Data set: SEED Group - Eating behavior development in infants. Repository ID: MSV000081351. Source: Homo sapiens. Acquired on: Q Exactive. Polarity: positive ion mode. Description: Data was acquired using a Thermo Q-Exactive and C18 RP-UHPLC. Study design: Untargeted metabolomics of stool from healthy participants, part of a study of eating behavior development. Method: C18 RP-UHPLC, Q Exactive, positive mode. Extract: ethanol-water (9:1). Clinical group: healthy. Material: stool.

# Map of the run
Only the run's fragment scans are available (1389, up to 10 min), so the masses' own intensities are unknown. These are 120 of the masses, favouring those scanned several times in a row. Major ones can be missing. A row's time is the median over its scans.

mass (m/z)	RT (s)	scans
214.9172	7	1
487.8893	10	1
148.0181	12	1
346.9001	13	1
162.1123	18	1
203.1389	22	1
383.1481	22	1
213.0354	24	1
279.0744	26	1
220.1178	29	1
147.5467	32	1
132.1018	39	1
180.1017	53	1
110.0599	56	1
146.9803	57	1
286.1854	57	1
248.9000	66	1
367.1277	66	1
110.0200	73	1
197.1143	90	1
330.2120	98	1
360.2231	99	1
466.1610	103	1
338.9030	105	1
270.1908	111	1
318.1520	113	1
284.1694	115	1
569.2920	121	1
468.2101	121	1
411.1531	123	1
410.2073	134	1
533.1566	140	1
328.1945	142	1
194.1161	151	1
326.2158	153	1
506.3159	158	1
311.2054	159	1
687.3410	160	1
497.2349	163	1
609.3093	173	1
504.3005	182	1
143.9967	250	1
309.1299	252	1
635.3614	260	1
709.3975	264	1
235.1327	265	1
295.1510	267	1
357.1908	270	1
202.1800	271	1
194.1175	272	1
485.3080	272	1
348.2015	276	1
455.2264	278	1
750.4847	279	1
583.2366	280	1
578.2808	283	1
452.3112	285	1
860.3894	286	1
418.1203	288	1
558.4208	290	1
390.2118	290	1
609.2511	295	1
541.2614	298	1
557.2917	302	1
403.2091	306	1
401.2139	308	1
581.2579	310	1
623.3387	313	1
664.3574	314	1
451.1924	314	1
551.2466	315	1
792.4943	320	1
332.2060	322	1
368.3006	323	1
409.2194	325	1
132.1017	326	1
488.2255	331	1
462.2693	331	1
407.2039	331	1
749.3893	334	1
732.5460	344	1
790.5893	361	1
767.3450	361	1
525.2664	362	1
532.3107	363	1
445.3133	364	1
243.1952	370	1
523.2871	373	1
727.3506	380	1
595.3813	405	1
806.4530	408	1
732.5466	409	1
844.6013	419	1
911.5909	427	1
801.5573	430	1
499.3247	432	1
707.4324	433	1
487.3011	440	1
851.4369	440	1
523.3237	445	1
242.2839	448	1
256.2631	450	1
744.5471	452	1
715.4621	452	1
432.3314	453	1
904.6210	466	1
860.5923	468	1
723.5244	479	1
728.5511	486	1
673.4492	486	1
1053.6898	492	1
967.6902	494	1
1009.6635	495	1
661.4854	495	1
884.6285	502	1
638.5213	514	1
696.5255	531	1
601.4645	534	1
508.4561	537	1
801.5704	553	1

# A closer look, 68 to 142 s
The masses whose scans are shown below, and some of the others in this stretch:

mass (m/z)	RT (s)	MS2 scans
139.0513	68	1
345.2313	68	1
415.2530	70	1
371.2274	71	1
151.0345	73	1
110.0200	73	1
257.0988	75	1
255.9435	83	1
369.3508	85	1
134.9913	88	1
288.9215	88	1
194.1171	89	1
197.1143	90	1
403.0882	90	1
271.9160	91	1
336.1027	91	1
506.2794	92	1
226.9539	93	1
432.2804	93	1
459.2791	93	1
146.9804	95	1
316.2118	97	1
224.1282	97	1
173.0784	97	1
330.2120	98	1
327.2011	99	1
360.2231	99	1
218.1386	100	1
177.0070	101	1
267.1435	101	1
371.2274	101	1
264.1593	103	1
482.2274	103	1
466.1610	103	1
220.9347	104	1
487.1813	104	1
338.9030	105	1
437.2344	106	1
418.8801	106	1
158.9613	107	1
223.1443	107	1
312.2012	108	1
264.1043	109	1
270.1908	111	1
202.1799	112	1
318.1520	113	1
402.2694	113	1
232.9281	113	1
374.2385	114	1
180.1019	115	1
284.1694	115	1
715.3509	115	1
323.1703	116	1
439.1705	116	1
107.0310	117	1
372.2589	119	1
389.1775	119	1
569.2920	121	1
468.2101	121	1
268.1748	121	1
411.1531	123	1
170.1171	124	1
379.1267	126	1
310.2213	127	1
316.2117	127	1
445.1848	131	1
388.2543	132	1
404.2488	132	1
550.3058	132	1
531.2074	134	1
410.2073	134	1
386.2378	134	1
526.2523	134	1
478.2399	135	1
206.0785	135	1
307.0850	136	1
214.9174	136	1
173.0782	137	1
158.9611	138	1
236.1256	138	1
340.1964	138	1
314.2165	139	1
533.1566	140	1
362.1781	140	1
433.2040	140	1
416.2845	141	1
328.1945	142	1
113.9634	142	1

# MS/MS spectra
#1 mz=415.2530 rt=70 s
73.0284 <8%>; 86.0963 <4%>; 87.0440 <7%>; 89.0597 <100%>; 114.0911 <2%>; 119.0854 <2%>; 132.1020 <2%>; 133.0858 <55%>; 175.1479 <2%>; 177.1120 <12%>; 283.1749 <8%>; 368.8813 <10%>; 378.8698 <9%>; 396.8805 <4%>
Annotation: Tentative: Nonaethylene glycol (C18H38O10, [M+H]+), C(COCCOCCOCCOCCOCCOCCOCCO)OCCO, or a close isomer.
Peaks:
  87.0440: C4H7O2+
  89.0597: C4H9O2+
  283.1749: C12H27O7+

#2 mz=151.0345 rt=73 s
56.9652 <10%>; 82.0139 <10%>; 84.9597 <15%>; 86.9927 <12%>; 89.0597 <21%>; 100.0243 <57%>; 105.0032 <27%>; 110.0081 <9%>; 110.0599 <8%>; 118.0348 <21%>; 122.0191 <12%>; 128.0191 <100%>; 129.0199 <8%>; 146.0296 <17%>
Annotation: Reads as magnesium adduct ion (MgC5H7N2O2+). Confidence 0.79.

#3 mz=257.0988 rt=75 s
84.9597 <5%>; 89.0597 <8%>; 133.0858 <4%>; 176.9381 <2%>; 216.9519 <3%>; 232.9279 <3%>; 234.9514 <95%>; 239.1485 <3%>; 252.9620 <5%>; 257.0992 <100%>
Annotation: Ion formula probably C10H18NaO6+. This ion alone may not settle the call.

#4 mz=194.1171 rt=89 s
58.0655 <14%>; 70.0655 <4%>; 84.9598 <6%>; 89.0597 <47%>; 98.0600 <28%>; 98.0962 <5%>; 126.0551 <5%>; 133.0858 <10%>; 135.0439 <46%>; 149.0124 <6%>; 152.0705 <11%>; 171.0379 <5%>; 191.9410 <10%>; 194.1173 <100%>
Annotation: Ion formula C11H16NO2+; adduct and structure open. Possibly formed in the source. Confidence 0.99.
Peaks:
  58.0655: C3H8N+
  70.0655: C4H8N+
  98.0600: C5H8NO+ (loss of C6H8O)
  98.0962: C6H12N+ (loss of C5H4O2)
  126.0551: C6H8NO2+ (loss of C5H8)
  135.0439: C8H7O2+ (loss of C3H9N)
  152.0705: C8H10NO2+ (loss of C3H6)
  194.1173: C11H16NO2+ precursor

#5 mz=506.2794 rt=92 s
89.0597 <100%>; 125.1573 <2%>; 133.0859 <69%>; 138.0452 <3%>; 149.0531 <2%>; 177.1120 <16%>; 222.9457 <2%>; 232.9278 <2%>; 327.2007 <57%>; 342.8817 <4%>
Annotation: C20H44NO13+; most likely C20H40O13 as [M+NH4]+. No structure assigned. Confidence 0.96. Class: Organooxygen compounds.
Peaks:
  89.0597: C4H9O2+
  327.2007: C14H31O8+
Possible structures for C20H40O13 [M+NH4]+ (probability):
  OCCOCCOCCOCCOCCOCCOCCOC1OC(CO)C(O)C(O)C1O (in silico) (0.20)
  something else (0.80)

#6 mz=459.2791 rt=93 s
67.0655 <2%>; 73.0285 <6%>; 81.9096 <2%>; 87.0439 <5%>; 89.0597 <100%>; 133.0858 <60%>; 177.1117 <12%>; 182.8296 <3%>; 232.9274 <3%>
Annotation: C20H42O11, seen as [M+H]+; assigned to decaethylene glycol, OCCOCCOCCOCCOCCOCCOCCOCCOCCOCCO. Confidence 0.92. Class: Organooxygen compounds.
Peaks:
  73.0285: C3H5O2+
  87.0439: C4H7O2+
  89.0597: C4H9O2+ (piece *CCOCCO)
Possible structures for C20H42O11 [M+H]+ (probability):
  decaethylene glycol, OCCOCCOCCOCCOCCOCCOCCOCCOCCOCCO (0.92)
  something else (0.08)

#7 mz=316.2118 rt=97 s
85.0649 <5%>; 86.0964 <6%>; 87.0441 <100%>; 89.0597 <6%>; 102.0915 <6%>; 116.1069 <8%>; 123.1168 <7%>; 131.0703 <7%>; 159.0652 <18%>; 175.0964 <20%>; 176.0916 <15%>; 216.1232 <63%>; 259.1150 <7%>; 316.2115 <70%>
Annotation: C16H30NO5+; most likely C16H29NO5 as [M+H]+. No structure assigned. Confidence 0.92.
Peaks:
  85.0649: C5H9O+
  86.0964: C5H12N+
  87.0441: C4H7O2+
  89.0597: C4H9O2+
  102.0915: C5H12NO+
  116.1069: C6H14NO+
  123.1168: C9H15+
  131.0703: C6H11O3+
  159.0652: C7H11O4+
  175.0964: C8H15O4+
  176.0916: C7H14NO4+
  216.1232: C10H18NO4+
  316.2115: C16H30NO5+ precursor
Possible structures for C16H29NO5 [M+H]+ (probability):
  COC(=O)CCC(=O)OCCN1C(C)(C)CC(O)CC1(C)C (0.49)
  C=C(CC(=O)OC)OOCCN1C(C)(C)CC(O)CC1(C)C (0.06)
  COC(=O)CCC(=O)OCCN1C(C)(C)CCC(O)C1(C)C (0.03)
  something else (0.42)

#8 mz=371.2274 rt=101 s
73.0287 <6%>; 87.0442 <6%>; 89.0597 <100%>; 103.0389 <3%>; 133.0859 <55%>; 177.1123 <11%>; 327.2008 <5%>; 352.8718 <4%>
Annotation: C16H34O9, seen as [M+H]+; assigned to Octaethylene glycol, OCCOCCOCCOCCOCCOCCOCCOCCO. Confidence 0.91. Class: Organooxygen compounds.
Peaks:
  73.0287: C3H5O2+
  87.0442: C4H7O2+
  89.0597: C4H9O2+ (piece *CCOCCO)
  327.2008: C14H31O8+ (loss of C2H4O)
Possible structures for C16H34O9 [M+H]+ (probability):
  Octaethylene glycol, OCCOCCOCCOCCOCCOCCOCCOCCO (0.91)
  something else (0.09)

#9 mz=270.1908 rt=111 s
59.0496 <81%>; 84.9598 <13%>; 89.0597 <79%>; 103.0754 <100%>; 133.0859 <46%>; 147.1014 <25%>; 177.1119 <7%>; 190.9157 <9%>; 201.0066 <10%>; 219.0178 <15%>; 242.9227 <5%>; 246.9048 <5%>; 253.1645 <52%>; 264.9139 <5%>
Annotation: C11H24O6, seen as [M+NH4]+; assigned to 2,5,8,11,14-Pentaoxahexadecan-16-ol, COCCOCCOCCOCCOCCO. Confidence 0.91. Class: Organooxygen compounds.
Peaks:
  59.0496: C3H7O+
  89.0597: C4H9O2+
  103.0754: C5H11O2+ (piece *CCOCCOC)
  147.1014: C7H15O3+ (piece *CCOCCOCCOC)
  253.1645: C11H25O6+ (loss of NH3)
Possible structures for C11H24O6 [M+NH4]+ (probability):
  2,5,8,11,14-Pentaoxahexadecan-16-ol, COCCOCCOCCOCCOCCO (0.91)
  something else (0.09)

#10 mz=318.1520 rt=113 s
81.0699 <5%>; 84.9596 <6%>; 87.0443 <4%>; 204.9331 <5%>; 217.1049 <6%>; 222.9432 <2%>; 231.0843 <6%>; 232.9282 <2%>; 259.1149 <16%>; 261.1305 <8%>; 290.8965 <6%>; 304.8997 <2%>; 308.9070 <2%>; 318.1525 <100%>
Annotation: Ion formula probably C18H24NO2S+. Confidence 0.58.
Peaks:
  81.0699: C6H9+
  87.0443: C4H7O2+
  217.1049: C14H17S+
  231.0843: C14H15OS+ (loss of C4H9NO)
  259.1149: C16H19OS+ (loss of C2H5NO)
  261.1305: C16H21OS+ (loss of C2H3NO)
  318.1525: C18H24NO2S+ precursor

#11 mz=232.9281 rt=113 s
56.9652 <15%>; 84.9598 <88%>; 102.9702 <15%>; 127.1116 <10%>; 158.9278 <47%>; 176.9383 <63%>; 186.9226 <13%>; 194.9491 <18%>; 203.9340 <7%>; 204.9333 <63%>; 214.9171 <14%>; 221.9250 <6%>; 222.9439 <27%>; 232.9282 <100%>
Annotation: Reads as inorganic or metal-containing ion. Confidence 0.80.

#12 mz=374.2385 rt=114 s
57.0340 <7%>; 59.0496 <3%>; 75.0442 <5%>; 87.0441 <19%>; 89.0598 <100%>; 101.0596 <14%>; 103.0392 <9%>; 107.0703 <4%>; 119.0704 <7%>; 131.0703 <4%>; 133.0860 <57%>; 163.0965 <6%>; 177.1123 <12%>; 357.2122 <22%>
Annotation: C15H36NO9+; most likely C15H32O9 as [M+NH4]+. No structure assigned. Confidence 0.96. Class: Glycerolipids.
Peaks:
  57.0340: C3H5O+
  75.0442: C3H7O2+
  87.0441: C4H7O2+
  89.0598: C4H9O2+
  101.0596: C5H9O2+
  103.0392: C4H7O3+
  119.0704: C5H11O3+
  163.0965: C7H15O4+
  357.2122: C15H33O9+ (loss of NH3)
Possible structures for C15H32O9 [M+NH4]+ (probability):
  1,3-bis[2-[2-(2-hydroxyethoxy)ethoxy]ethoxy]propan-2-ol, OCCOCCOCCOCC(O)COCCOCCOCCO (0.32)
  OCCOCCOCC(COCCOCCO)OCCOCCO (0.07)
  OCCOCCOCCOCCOCCOCCOCC(O)CO (0.04)
  something else (0.57)

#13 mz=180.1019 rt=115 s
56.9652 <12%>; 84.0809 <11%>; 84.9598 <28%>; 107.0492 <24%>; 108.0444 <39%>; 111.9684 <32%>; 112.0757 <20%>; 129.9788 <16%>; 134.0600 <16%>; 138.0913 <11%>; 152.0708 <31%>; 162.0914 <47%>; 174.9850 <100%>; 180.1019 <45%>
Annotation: C10H14NO2+; most likely C10H13NO2 as [M+H]+. No structure assigned. Confidence 0.76.
Peaks:
  84.0809: C5H10N+ (loss of C5H4O2)
  107.0492: C7H7O+ (loss of C3H7NO)
  108.0444: C6H6NO+ (loss of C4H8O)
  112.0757: C6H10NO+ (loss of C4H4O)
  134.0600: C8H8NO+ (loss of C2H6O)
  138.0913: C8H12NO+ (loss of C2H2O)
  152.0708: C8H10NO2+ (loss of C2H4)
  162.0914: C10H12NO+ (loss of H2O)
  180.1019: C10H14NO2+ precursor
Possible structures for C10H13NO2 [M+H]+ (probability):
  phenacetin, CCOc1ccc(NC(C)=O)cc1 (0.13)
  something else (0.87)

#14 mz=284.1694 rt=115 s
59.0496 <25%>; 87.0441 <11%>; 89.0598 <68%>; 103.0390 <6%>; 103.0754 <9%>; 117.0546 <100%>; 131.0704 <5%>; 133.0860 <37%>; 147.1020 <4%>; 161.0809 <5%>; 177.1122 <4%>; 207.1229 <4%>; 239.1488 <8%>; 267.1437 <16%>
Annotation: Tentatively COC(=O)COCCOCCOCCOCCO (C11H22O7, [M+NH4]+). Confidence 0.66.
Peaks:
  59.0496: C3H7O+
  87.0441: C4H7O2+
  89.0598: C4H9O2+
  103.0390: C4H7O3+
  103.0754: C5H11O2+
  117.0546: C5H9O3+
  131.0704: C6H11O3+
  239.1488: C10H23O6+ (loss of CH3NO)
  267.1437: C11H23O7+ (loss of NH3)
Possible structures for C11H22O7 [M+NH4]+ (probability):
  COC(=O)COCCOCCOCCOCCO (0.66)
  something else (0.34)

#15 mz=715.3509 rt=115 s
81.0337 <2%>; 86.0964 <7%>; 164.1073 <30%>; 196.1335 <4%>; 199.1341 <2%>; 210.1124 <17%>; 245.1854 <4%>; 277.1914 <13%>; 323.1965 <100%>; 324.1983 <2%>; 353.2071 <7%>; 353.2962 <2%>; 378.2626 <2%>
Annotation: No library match. Formula: undetermined. Fragments with one fitting formula: 164.1073 C10H14NO+, 86.0964 C5H12N+.

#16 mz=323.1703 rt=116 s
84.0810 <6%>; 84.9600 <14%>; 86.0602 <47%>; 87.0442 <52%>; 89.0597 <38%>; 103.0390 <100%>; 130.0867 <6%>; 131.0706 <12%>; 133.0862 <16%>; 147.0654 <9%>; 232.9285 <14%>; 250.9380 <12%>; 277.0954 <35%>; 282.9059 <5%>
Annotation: Ion formula probably C14H27O8+. This ion alone may not settle the call. Confidence 0.70.
Peaks:
  87.0442: C4H7O2+
  89.0597: C4H9O2+
  103.0390: C4H7O3+
  131.0706: C6H11O3+
  147.0654: C6H11O4+

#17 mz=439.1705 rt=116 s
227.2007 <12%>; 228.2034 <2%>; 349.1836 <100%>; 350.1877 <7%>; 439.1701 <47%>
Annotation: Ion formula probably C16H33NaO10P+. This ion alone may not settle the call.

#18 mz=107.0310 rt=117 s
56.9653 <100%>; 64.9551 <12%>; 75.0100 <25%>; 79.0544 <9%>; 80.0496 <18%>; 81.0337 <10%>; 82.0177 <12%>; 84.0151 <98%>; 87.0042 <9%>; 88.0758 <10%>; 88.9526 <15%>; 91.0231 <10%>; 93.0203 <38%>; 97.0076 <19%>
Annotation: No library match. Formula: undetermined.

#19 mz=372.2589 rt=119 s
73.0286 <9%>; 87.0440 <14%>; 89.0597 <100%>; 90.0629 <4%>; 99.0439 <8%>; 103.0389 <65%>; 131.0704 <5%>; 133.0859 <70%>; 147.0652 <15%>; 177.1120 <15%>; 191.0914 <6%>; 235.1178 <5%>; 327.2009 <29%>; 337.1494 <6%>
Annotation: C16H38NO8+; most likely C16H34O8 as [M+NH4]+. No structure assigned. Confidence 0.83.
Peaks:
  73.0286: C3H5O2+
  87.0440: C4H7O2+
  89.0597: C4H9O2+
  99.0439: C5H7O2+
  103.0389: C4H7O3+
  131.0704: C6H11O3+
  147.0652: C6H11O4+
  191.0914: C8H15O5+
  327.2009: C14H31O8+ (loss of C2H7N)
Possible structures for C16H34O8 [M+NH4]+ (probability):
  CCOCCOCCOCCOCCOCCOCCOCCO (0.13)
  something else (0.87)

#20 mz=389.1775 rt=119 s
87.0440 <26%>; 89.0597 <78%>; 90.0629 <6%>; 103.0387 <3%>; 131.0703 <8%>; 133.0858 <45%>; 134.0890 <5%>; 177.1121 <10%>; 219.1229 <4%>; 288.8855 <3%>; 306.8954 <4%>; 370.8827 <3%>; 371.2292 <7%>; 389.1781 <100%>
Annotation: Ion formula probably C16H30NaO9+. This ion alone may not settle the call. Confidence 0.63.
Peaks:
  87.0440: C4H7O2+
  89.0597: C4H9O2+
  103.0387: C4H7O3+
  131.0703: C6H11O3+
  219.1229: C10H19O5+
  389.1781: C16H30NaO9+ precursor

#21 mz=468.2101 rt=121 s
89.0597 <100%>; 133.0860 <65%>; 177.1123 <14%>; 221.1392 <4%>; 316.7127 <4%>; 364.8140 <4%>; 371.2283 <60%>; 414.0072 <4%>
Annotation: Tentatively O=S(=O)(O)OCCOCCOCCOCCOCCOCCOCCOCCO (C16H34O12S, [M+NH4]+). Confidence 0.65. Class: Organic sulfuric acids and derivatives.
Peaks:
  89.0597: C4H9O2+
  371.2283: C16H35O9+ (loss of H3NO3S)
Possible structures for C16H34O12S [M+NH4]+ (probability):
  O=S(=O)(O)OCCOCCOCCOCCOCCOCCOCCOCCO (0.65)
  something else (0.35)

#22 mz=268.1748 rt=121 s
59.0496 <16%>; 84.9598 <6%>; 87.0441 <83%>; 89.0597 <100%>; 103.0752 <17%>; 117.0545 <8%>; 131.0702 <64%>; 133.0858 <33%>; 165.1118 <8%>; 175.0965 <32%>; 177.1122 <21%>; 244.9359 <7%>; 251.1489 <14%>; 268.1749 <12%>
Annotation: C11H26NO6+; most likely C11H22O6 as [M+NH4]+. No structure assigned. Confidence 0.94.
Peaks:
  59.0496: C3H7O+
  87.0441: C4H7O2+
  89.0597: C4H9O2+
  103.0752: C5H11O2+
  117.0545: C5H9O3+
  131.0702: C6H11O3+
  165.1118: C7H17O4+
  175.0965: C8H15O4+
  251.1489: C11H23O6+ (loss of NH3)
  268.1749: C11H26NO6+ precursor
Possible structures for C11H22O6 [M+NH4]+ (probability):
  COCCOCCOCCOCCOCC=O (0.22)
  methyl 3-[2-[2-(2-methoxyethoxy)ethoxy]ethoxy]propanoate, COCCOCCOCCOCCC(=O)OC (0.14)
  something else (0.64)

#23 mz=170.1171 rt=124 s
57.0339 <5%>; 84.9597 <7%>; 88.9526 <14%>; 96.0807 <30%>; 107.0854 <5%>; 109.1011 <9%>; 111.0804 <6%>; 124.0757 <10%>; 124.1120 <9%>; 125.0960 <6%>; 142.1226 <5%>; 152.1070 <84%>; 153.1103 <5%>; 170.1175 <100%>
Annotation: C9H16NO2+; most likely C9H15NO2 as [M+H]+. No structure assigned. Confidence 0.81.
Peaks:
  57.0339: C3H5O+
  96.0807: C6H10N+ (loss of C3H6O2)
  107.0854: C8H11+ (loss of CH5NO2)
  109.1011: C8H13+ (loss of CH3NO2)
  111.0804: C7H11O+ (loss of C2H5NO)
  124.0757: C7H10NO+ (loss of C2H6O)
  124.1120: C8H14N+ (loss of CH2O2)
  125.0960: C8H13O+ (loss of CH3NO)
  142.1226: C8H16NO+ (loss of CO)
  152.1070: C9H14NO+ (loss of H2O)
  170.1175: C9H16NO2+ precursor

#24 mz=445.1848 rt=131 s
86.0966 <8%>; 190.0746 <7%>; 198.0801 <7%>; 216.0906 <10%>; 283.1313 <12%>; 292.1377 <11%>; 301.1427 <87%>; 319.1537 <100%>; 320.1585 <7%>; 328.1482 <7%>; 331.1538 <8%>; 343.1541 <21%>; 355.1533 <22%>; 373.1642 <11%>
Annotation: C24H29O8+; most likely C24H32O10 as [M+H-2H2O]+. No structure assigned. Confidence 0.75.
Peaks:
  283.1313: C18H19O3+
  301.1427: C18H21O4+
  319.1537: C18H23O5+
  331.1538: C19H23O5+
  343.1541: C20H23O5+
  355.1533: C21H23O5+ (loss of C3H6O3)
  373.1642: C21H25O6+ (loss of C3H4O2)
Possible structures for C24H32O10 [M+H-2H2O]+ (probability):
  CC1CCCC(=O)CCCC=Cc2cc(OC3OC(CO)C(O)C(O)C3O)cc(O)c2C(=O)O1 (0.33)
  CC1CCCC(=O)CCCC=Cc2cc(O)cc(OC3OC(CO)C(O)C(O)C3O)c2C(=O)O1 (0.15)
  something else (0.52)

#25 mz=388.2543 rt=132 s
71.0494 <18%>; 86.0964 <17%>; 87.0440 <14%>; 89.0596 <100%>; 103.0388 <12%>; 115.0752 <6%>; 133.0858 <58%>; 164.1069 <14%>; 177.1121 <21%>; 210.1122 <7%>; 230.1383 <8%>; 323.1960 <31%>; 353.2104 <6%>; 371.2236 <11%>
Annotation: [M+NH4]+ of C16H34O9; probably Octaethylene glycol, OCCOCCOCCOCCOCCOCCOCCOCCO or a near isomer. Confidence 0.87. Class: Organooxygen compounds.
Peaks:
  71.0494: C4H7O+
  87.0440: C4H7O2+
  89.0596: C4H9O2+
  103.0388: C4H7O3+
  115.0752: C6H11O2+
  164.1069: C10H14NO+
  210.1122: C11H16NO3+
Possible structures for C16H34O9 [M+NH4]+ (probability):
  Octaethylene glycol, OCCOCCOCCOCCOCCOCCOCCOCCO (0.43)
  something else (0.57)

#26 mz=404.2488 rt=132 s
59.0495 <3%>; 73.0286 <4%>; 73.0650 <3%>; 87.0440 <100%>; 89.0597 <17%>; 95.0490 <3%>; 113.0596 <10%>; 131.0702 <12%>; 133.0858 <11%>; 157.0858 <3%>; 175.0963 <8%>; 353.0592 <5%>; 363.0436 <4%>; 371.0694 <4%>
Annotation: Ion formula probably C16H38NO10+. This ion alone may not settle the call. Confidence 0.85.
Peaks:
  73.0286: C3H5O2+
  87.0440: C4H7O2+
  89.0597: C4H9O2+
  113.0596: C6H9O2+
  131.0702: C6H11O3+
  175.0963: C8H15O4+

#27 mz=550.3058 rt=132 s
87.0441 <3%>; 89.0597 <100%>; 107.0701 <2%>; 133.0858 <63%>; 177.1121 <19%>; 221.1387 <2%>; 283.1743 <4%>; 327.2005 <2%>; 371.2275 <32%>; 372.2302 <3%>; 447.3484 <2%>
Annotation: C22H48NO14+; most likely C22H44O14 as [M+NH4]+. No structure assigned. Confidence 0.99.
Peaks:
  89.0597: C4H9O2+
  371.2275: C16H35O9+
Possible structures for C22H44O14 [M+NH4]+ (probability):
  OCCOCCOCCOCCOCCOCCOCCOCCOC1OC(CO)C(O)C(O)C1O (in silico) (0.20)
  something else (0.80)

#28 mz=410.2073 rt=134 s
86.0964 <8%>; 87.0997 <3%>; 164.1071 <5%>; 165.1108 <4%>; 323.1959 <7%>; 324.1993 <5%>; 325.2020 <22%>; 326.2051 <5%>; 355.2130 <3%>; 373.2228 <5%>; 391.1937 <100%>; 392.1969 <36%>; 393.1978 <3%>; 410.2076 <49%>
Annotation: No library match. Formula: undetermined. Fragments with one fitting formula: 164.1071 C10H14NO+, 86.0964 C5H12N+.

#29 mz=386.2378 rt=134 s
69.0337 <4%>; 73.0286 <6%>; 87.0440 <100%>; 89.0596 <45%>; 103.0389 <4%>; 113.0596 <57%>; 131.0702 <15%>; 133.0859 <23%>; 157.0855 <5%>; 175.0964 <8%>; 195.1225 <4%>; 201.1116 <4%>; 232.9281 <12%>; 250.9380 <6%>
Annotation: C16H36NO9+; most likely C16H32O9 as [M+NH4]+. No structure assigned. Confidence 0.92.
Peaks:
  73.0286: C3H5O2+
  87.0440: C4H7O2+
  89.0596: C4H9O2+
  103.0389: C4H7O3+
  113.0596: C6H9O2+
  131.0702: C6H11O3+
  157.0855: C8H13O3+
  175.0964: C8H15O4+
  195.1225: C8H19O5+
  201.1116: C10H17O4+

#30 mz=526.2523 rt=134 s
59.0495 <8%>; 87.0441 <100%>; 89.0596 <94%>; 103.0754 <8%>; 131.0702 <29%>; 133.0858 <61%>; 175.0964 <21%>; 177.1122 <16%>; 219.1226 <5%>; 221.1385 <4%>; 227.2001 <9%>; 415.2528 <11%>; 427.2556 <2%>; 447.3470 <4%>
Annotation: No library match. Formula: undetermined. Fragments with one fitting formula: 131.0702 C6H11O3+, 103.0754 C5H11O2+, 89.0596 C4H9O2+, 87.0441 C4H7O2+, 59.0495 C3H7O+. Possible markers: 89.0596 (polyethylene glycol unit).

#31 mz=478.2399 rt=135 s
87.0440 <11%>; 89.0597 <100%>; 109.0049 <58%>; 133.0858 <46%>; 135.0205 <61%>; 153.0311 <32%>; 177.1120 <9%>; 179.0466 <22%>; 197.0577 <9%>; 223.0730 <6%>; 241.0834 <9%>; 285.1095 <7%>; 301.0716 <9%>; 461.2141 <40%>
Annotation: Ion formula probably C20H36N3O10+. This scan alone may not settle the call. Confidence 0.71.
Peaks:
  87.0440: C4H7O2+
  89.0597: C4H9O2+
  461.2141: C20H33N2O10+ (loss of NH3)

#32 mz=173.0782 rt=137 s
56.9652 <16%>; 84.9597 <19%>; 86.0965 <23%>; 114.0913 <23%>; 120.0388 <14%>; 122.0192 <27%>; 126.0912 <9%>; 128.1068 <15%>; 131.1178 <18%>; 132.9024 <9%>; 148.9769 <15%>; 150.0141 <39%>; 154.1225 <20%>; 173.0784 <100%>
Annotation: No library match. Formula: undetermined.

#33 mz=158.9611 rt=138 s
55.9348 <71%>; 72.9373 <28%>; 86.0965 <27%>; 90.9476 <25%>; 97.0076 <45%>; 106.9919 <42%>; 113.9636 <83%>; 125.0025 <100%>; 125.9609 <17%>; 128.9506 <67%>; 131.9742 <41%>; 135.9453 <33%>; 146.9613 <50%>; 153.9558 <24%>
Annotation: Reads as inorganic or metal-containing ion. Confidence 0.80.

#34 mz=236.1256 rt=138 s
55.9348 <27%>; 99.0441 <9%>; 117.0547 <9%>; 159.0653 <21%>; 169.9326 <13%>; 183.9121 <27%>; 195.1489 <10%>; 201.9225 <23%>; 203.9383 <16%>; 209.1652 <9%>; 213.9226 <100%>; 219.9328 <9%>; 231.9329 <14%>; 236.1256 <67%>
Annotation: Ion formula C11H19NNaO3+; adduct and structure open. This ion alone may not settle the call. Some main peaks are unassigned, so the spectrum may be mixed.

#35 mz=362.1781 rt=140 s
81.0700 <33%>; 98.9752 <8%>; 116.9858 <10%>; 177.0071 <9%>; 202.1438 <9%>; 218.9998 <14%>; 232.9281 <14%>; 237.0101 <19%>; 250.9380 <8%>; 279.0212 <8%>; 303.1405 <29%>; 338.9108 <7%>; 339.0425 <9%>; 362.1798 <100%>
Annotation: Ion formula C14H29NNaO8+; adduct and structure open. This ion alone may not settle the call.

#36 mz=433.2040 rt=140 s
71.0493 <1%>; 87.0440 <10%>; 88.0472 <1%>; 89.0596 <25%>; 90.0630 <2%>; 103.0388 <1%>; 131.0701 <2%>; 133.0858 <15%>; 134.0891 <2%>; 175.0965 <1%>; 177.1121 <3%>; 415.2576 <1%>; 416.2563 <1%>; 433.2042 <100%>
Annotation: Ion formula probably C18H34NaO10+. This ion alone may not settle the call. Confidence 0.83.
Peaks:
  87.0440: C4H7O2+
  89.0596: C4H9O2+
  131.0701: C6H11O3+
  175.0965: C8H15O4+
  433.2042: C18H34NaO10+ precursor

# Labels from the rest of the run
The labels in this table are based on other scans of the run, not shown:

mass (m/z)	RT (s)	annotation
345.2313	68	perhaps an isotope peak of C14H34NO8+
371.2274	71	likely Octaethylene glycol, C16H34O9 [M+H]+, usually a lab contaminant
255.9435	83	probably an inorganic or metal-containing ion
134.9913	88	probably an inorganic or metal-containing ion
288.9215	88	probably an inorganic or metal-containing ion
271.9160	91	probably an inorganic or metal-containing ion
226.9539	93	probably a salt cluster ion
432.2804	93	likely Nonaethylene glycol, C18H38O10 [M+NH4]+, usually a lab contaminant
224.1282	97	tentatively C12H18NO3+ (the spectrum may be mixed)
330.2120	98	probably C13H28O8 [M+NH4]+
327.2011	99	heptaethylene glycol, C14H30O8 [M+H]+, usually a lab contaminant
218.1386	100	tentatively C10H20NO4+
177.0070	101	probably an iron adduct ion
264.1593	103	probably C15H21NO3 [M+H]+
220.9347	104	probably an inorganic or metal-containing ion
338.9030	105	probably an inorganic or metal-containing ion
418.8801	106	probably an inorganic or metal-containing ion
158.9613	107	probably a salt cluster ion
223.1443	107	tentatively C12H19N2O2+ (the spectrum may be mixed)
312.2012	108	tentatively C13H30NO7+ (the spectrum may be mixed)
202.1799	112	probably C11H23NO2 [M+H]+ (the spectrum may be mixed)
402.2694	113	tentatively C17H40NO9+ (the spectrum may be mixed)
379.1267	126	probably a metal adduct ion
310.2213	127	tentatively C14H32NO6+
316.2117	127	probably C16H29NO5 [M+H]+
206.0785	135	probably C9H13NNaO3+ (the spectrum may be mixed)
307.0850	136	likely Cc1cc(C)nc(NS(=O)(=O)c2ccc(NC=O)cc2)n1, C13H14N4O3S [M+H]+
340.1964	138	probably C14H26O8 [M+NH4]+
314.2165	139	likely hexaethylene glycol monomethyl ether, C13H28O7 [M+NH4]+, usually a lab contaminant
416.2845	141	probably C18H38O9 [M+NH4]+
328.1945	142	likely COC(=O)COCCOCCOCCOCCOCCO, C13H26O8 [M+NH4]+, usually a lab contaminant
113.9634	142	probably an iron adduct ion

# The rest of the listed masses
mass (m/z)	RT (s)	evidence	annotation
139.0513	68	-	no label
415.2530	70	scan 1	tentatively Nonaethylene glycol or an isomer, C18H38O10 [M+H]+, usually a lab contaminant
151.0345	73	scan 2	probably a magnesium adduct ion
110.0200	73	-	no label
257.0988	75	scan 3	tentatively C10H18NaO6+
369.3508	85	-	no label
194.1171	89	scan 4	C11H16NO2+
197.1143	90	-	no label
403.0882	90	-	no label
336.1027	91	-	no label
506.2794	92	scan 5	probably C20H40O13 [M+NH4]+
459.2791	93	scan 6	decaethylene glycol, C20H42O11 [M+H]+, usually a lab contaminant
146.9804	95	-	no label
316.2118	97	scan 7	probably C16H29NO5 [M+H]+
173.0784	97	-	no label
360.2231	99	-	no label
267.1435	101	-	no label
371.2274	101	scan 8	Octaethylene glycol, C16H34O9 [M+H]+, usually a lab contaminant
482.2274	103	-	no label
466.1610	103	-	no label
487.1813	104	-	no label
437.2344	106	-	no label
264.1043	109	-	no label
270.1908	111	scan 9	2,5,8,11,14-Pentaoxahexadecan-16-ol, C11H24O6 [M+NH4]+, usually a lab contaminant
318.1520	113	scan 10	tentatively C18H24NO2S+
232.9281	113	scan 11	probably an inorganic or metal-containing ion
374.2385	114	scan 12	probably C15H32O9 [M+NH4]+
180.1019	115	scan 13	probably C10H13NO2 [M+H]+
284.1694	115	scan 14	tentatively COC(=O)COCCOCCOCCOCCO, C11H22O7 [M+NH4]+, usually a lab contaminant
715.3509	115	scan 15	no label
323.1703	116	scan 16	tentatively C14H27O8+
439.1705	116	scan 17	tentatively C16H33NaO10P+
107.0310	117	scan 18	no label
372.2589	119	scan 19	probably C16H34O8 [M+NH4]+
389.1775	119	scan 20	tentatively C16H30NaO9+
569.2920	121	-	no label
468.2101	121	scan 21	tentatively O=S(=O)(O)OCCOCCOCCOCCOCCOCCOCCOCCO, C16H34O12S [M+NH4]+, usually a lab contaminant
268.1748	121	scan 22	probably C11H22O6 [M+NH4]+
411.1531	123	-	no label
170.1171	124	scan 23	probably C9H15NO2 [M+H]+
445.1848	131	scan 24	probably C24H32O10 [M+H-2H2O]+
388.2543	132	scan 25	likely Octaethylene glycol or an isomer, C16H34O9 [M+NH4]+, usually a lab contaminant
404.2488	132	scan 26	tentatively C16H38NO10+
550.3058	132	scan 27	probably C22H44O14 [M+NH4]+, in a PEG-type series, so probably a contaminant
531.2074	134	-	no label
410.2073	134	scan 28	no label
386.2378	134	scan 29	probably C16H32O9 [M+NH4]+
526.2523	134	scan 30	no label
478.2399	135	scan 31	tentatively C20H36N3O10+
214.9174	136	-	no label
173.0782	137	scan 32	no label
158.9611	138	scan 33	probably an inorganic or metal-containing ion
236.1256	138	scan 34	probably C11H19NNaO3+ (the spectrum may be mixed)
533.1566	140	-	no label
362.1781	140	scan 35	probably C14H29NNaO8+
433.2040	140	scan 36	tentatively C18H34NaO10+, in a PEG-type series, so probably a contaminant